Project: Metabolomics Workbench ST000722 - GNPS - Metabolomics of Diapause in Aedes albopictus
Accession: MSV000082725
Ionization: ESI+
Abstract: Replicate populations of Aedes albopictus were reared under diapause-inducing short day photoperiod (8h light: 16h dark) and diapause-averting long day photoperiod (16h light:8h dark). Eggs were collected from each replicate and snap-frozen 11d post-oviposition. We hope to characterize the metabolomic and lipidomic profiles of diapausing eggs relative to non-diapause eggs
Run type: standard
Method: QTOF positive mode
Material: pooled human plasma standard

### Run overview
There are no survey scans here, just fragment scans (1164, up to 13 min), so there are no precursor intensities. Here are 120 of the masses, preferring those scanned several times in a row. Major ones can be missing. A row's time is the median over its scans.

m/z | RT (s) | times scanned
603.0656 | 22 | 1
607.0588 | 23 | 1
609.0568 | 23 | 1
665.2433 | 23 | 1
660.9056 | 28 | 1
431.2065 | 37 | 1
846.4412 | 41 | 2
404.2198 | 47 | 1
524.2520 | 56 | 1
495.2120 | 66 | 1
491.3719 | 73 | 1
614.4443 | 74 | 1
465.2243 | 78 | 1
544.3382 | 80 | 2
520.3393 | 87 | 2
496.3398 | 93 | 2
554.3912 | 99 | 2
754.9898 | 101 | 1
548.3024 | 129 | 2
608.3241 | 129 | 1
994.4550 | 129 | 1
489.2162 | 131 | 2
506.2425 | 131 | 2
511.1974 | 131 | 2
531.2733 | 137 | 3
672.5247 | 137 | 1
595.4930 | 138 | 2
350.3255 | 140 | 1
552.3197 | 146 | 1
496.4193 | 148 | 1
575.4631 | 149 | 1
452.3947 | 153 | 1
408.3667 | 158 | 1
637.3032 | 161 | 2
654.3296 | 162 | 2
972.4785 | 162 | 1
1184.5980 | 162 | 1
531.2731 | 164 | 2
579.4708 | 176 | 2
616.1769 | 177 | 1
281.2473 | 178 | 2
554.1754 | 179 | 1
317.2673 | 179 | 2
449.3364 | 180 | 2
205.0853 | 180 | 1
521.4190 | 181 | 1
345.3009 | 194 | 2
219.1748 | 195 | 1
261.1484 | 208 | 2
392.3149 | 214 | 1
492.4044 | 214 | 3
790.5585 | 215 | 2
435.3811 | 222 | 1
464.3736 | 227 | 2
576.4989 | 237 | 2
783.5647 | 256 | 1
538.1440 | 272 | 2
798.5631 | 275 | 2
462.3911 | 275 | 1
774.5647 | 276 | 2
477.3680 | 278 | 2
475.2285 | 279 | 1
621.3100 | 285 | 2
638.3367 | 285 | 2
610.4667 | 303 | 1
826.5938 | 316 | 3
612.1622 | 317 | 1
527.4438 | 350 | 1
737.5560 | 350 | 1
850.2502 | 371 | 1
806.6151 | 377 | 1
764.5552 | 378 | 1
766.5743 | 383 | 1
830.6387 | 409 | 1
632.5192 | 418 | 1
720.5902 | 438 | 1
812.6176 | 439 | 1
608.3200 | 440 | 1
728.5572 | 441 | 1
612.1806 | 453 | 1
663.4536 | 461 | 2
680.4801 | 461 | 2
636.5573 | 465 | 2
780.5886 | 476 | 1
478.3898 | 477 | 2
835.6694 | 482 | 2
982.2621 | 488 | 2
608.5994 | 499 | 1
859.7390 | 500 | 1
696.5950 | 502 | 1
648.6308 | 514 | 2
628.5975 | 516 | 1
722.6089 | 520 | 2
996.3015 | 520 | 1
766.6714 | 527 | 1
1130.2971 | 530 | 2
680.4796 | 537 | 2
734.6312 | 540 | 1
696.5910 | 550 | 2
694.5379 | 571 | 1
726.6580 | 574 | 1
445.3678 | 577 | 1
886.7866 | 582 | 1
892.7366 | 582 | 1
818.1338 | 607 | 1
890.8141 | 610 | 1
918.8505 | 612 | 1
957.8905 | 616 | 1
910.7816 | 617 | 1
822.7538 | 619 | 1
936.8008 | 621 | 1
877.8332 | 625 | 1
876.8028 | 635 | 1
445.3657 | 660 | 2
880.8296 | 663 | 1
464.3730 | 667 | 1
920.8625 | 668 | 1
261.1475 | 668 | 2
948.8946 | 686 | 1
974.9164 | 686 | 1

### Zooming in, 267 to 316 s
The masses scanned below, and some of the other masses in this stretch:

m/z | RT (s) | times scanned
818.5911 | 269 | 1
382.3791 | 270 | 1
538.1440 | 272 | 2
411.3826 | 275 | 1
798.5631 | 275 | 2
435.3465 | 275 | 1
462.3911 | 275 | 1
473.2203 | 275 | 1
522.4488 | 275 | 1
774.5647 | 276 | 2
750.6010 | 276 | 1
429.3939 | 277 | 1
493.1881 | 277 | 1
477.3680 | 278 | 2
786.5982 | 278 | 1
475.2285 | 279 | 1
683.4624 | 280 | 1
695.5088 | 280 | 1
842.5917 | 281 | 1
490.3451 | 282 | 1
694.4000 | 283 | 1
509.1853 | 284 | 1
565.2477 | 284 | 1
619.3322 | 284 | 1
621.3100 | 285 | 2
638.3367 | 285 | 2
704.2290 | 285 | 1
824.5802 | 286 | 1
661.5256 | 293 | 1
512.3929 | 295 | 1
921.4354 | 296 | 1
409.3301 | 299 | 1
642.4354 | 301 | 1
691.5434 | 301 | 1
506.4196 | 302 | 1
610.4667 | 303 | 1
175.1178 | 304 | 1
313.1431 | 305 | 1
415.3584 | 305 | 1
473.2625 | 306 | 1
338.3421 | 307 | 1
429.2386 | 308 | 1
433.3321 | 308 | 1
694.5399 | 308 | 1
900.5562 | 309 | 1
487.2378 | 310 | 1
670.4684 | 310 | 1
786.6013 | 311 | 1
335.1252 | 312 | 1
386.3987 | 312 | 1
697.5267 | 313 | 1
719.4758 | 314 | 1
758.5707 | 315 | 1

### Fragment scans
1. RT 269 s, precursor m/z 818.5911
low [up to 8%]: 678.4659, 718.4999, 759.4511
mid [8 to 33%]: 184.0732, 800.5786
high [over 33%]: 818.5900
Ion C44H85NO10P+, likely [M+H]+ of C44H84NO10P; structure open. Estimated probability 0.80.
Peak formulas, by exact mass:
184.0732 C5H15NO4P+
800.5786 C44H83NO9P+
818.5900 precursor

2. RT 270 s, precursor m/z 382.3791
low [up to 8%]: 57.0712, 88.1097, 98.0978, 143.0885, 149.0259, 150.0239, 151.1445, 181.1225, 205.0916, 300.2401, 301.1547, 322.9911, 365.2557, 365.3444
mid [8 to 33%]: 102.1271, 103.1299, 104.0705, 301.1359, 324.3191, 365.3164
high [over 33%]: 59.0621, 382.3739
Small ions: 104.0705 C4H10NO2+, 102.1271 C6H16N+. No confident formula. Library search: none.

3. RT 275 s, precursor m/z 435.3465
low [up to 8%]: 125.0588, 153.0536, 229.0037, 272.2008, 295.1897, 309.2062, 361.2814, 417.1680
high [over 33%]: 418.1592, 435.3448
Best ion formula, uncertain: C27H47O4+. This scan alone may not settle the call. Some main peaks are unassigned, so the spectrum may be mixed.

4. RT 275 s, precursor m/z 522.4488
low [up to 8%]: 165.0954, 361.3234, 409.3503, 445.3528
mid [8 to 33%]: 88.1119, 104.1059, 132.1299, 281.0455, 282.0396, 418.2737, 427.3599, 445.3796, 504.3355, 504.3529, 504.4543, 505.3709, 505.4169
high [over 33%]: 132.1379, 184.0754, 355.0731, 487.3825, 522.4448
Small ions: 132.1379 C7H18NO+, 88.1119 C5H14N+. No confident formula. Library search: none.

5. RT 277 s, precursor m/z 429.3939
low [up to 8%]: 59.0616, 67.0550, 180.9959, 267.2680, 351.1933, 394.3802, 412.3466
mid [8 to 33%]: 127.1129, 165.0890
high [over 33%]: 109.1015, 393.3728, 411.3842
Ion C26H53O4+, likely [M+H]+ of C26H52O4; structure open. Estimated probability 0.99. Class: Fatty Acyls.
Peak formulas, by exact mass:
67.0550 C5H7+
109.1015 C8H13+
393.3728 C26H49O2+
411.3842 C26H51O3+

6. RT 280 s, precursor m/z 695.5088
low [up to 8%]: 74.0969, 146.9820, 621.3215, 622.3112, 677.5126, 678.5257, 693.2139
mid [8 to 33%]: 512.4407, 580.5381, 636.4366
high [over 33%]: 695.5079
Ion C37H73N2NaO6P+, likely [M+Na]+ of C37H73N2O6P; structure open.

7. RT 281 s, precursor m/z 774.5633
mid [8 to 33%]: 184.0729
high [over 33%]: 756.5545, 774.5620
Tentatively the lipid PS O-36:2 (C42H80NO9P, [M+H]+). Estimated probability 0.53.
Peak formulas, by exact mass:
184.0729 C5H15NO4P+
756.5545 C42H79NO8P+
774.5620 precursor

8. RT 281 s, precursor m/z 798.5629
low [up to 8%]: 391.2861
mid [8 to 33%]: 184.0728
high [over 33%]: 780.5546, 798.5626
Ion C44H81NO9P+, likely [M+H]+ of C44H80NO9P; structure open. Estimated probability 0.91. Class: Glycerophospholipids.
Peak formulas, by exact mass:
184.0728 C5H15NO4P+
780.5546 C44H79NO8P+
798.5626 precursor

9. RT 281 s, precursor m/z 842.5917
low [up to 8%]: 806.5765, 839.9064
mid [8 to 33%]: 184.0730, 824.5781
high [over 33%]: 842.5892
Best ion formula, uncertain: C46H85NO10P+. This scan alone may not settle the call. Estimated probability 0.81.
Peak formulas, by exact mass:
184.0730 C5H15NO4P+
824.5781 C46H83NO9P+
842.5892 precursor

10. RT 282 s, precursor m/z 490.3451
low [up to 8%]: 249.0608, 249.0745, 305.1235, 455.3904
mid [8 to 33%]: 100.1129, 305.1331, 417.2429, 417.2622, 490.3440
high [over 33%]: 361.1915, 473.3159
Best ion formula, uncertain: C29H49NO3P+. Estimated probability 0.64.
Peak formulas, by exact mass:
361.1915 C21H30O3P+
473.3159 C29H46O3P+
490.3440 precursor

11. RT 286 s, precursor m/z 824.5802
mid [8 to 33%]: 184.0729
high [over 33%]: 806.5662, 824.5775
Best ion formula, uncertain: C46H83NO9P+. Another ion of the same compound would help confirm this. Estimated probability 0.50.
Peak formulas, by exact mass:
184.0729 C5H15NO4P+
806.5662 C46H81NO8P+
824.5775 precursor

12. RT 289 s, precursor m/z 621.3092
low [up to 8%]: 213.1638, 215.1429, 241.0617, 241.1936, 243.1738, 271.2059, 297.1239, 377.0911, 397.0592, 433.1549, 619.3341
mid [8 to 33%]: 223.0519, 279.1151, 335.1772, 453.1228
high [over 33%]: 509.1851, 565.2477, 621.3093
Ion C33H51O7P2+, likely [M+H]+ of C33H50O7P2; structure open. Estimated probability 0.95. Class: Benzene and substituted derivatives.
Peak formulas, by exact mass:
215.1429 C15H19O+
223.0519 C11H12O3P+
271.2059 C19H27O+
279.1151 C15H20O3P+
335.1772 C19H28O3P+
397.0592 C17H19O7P2+
433.1549 C19H31O7P2+
453.1228 C21H27O7P2+
509.1851 C25H35O7P2+
565.2477 C29H43O7P2+
621.3093 precursor

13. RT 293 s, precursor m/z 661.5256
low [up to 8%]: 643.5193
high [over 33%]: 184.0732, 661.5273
Ion C36H74N2O6P+, likely [M+H]+ of C36H73N2O6P; structure open. Estimated probability 0.99. Class: Sphingolipids.
Peak formulas, by exact mass:
184.0732 C5H15NO4P+
661.5273 precursor

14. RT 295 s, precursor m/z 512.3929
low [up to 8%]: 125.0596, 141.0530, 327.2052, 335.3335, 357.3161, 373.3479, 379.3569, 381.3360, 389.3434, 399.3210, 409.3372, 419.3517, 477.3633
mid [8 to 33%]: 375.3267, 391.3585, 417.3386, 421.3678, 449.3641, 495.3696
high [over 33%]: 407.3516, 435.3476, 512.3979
Formula candidates: C29H54NO6+, score 0.81. The first would be C29H50O6 as [M+NH4]+. Assuming C29H54NO6+: fragment formulas: 495.3696 C29H51O6+, 449.3641 C28H49O4+, 435.3476 C27H47O4+, 421.3678 C27H49O3+, 419.3517 C27H47O3+, 407.3516 C26H47O3+, 391.3585 C26H47O2+, 381.3360 C24H45O3+, 379.3569 C25H47O2+, 375.3267 C25H43O2+, 373.3479 C26H45O+, 125.0596 C7H9O2+. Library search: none.

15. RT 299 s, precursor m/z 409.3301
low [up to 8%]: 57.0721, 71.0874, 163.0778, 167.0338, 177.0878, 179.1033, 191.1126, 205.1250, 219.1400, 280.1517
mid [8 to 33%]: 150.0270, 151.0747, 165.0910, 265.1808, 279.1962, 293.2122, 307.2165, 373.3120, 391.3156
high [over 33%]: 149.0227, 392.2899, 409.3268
No confident formula. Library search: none.

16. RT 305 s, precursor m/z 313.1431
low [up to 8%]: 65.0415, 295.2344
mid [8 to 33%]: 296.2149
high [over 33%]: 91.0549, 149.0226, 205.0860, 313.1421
[M+H]+ of C19H20O4; probably Benzyl butyl phthalate, CCCCOC(=O)c1ccccc1C(=O)OCc1ccccc1 or a near isomer. Estimated probability 0.81. Class: Benzene and substituted derivatives.
Possible structures for C19H20O4 [M+H]+ (probability):
Benzyl butyl phthalate, CCCCOC(=O)c1ccccc1C(=O)OCc1ccccc1: 45%
something else: 55%
Peak formulas, by exact mass:
91.0549 C7H7+
149.0226 C8H5O3+
205.0860 C12H13O3+
313.1421 precursor

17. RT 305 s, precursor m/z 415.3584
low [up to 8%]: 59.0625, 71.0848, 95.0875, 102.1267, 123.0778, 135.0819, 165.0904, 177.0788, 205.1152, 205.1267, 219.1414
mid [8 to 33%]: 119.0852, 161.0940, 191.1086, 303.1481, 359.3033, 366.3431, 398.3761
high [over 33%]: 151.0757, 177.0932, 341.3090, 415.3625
Small ions: 151.0757 C9H11O2+, 119.0852 C9H11+. No confident formula. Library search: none.

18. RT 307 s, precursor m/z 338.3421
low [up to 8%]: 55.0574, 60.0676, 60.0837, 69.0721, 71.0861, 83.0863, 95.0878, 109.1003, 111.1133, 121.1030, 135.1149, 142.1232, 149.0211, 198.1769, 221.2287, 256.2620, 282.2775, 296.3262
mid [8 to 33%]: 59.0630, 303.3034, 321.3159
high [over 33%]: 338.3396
Composition C22H44NO+; not identified further.

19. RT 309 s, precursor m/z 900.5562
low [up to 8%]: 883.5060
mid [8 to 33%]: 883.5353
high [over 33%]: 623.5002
PI 38:6, C47H79O13P, [M+NH4]+; phosphatidylinositol by its class-specific fragments.
Peak formulas, by exact mass:
883.5353 C47H80O13P+

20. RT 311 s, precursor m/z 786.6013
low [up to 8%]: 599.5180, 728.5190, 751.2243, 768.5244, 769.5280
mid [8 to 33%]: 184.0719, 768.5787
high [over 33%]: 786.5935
Fragments are those of a phosphatidylcholine. Mass fits PC 36:2, C44H84NO8P, as [M+H]+. Sum composition; the individual chains are not resolved.
Peak formulas, by exact mass:
599.5180 C36H72O4P+
728.5190 C40H75NO8P+
786.5935 precursor

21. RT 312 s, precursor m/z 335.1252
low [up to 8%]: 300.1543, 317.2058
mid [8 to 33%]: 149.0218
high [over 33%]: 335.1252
Composition C19H20NaO4+; not identified further. Another ion of the same compound would help confirm this.

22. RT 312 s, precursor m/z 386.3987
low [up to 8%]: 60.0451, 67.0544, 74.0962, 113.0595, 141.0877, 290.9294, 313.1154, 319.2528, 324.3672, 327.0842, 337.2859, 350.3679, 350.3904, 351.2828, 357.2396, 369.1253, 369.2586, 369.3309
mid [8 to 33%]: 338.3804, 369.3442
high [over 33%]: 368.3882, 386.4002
Best ion formula, uncertain: C24H52NO2+. Another ion of the same compound would help confirm this. Estimated probability 0.62.
Peak formulas, by exact mass:
60.0451 C2H6NO+
368.3882 C24H50NO+
386.4002 precursor

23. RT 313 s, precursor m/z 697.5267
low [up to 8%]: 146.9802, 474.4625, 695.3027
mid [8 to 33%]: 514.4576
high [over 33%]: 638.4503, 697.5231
[M+Na]+ of SM 32:1;O2, C37H75N2O6P. Estimated probability 0.96.
Peak formulas, by exact mass:
514.4576 C32H61NNaO2+
638.4503 C34H66NNaO6P+
697.5231 precursor

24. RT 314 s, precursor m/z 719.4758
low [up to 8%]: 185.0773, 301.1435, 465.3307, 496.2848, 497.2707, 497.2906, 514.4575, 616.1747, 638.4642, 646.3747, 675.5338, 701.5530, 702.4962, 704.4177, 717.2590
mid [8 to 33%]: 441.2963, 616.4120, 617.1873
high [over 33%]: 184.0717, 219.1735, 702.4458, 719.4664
Formula candidates: C42H63N4O6+, score 0.09. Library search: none.

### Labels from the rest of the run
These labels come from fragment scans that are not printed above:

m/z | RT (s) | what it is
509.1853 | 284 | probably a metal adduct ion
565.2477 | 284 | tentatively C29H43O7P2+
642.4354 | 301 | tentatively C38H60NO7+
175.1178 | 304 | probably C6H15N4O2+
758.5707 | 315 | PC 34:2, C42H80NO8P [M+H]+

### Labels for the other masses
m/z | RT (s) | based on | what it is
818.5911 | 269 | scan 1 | probably C44H84NO10P [M+H]+
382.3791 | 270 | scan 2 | unknown
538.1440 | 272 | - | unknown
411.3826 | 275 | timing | probably [M+H-H2O]+ of the molecule that gives 429.3939 (C26H52O4)
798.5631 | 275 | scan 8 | probably C44H80NO9P [M+H]+
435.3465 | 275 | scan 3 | tentatively C27H47O4+ (the spectrum may be mixed)
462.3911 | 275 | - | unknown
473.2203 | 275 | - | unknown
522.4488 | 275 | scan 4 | unknown
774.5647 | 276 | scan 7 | tentatively PS O-36:2, C42H80NO9P [M+H]+
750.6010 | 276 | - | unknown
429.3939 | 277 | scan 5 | probably C26H52O4 [M+H]+
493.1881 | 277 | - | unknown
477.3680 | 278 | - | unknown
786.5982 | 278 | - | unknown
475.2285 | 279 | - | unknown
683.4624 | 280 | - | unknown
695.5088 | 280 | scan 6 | probably C37H73N2O6P [M+Na]+
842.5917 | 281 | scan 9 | tentatively C46H85NO10P+
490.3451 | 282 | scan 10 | tentatively C29H49NO3P+
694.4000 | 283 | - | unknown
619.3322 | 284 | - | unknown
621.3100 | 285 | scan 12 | probably C33H50O7P2 [M+H]+
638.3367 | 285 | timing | probably [M+NH4]+ of the molecule that gives 621.3100 (C33H50O7P2)
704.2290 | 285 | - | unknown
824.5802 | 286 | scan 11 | tentatively C46H83NO9P+
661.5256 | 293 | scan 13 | probably C36H73N2O6P [M+H]+
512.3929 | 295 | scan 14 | unknown
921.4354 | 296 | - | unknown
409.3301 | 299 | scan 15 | unknown
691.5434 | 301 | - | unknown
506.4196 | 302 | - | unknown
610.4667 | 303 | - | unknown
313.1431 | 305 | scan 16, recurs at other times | likely Benzyl butyl phthalate or an isomer, C19H20O4 [M+H]+, usually a lab contaminant (perhaps background, or a peak's tail)
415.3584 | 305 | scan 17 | unknown
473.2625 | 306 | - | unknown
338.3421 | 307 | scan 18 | probably C22H44NO+
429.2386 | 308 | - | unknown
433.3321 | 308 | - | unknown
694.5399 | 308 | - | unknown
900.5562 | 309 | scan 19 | PI 38:6, C47H79O13P [M+NH4]+
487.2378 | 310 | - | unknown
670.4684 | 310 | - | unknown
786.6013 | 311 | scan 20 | PC 36:2, C44H84NO8P [M+H]+
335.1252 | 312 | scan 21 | probably C19H20NaO4+
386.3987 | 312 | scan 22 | tentatively C24H52NO2+
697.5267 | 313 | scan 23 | SM 32:1;O2, C37H75N2O6P [M+Na]+
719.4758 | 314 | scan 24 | unknown

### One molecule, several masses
- At 277 s, 2 masses probably come from one molecule, C26H52O4: 429.3939 [M+H]+ and 411.3826 [M+H-H2O]+.
- At 285 s, 2 masses probably come from one molecule, C33H50O7P2: 621.3100 [M+H]+ and 638.3367 [M+NH4]+.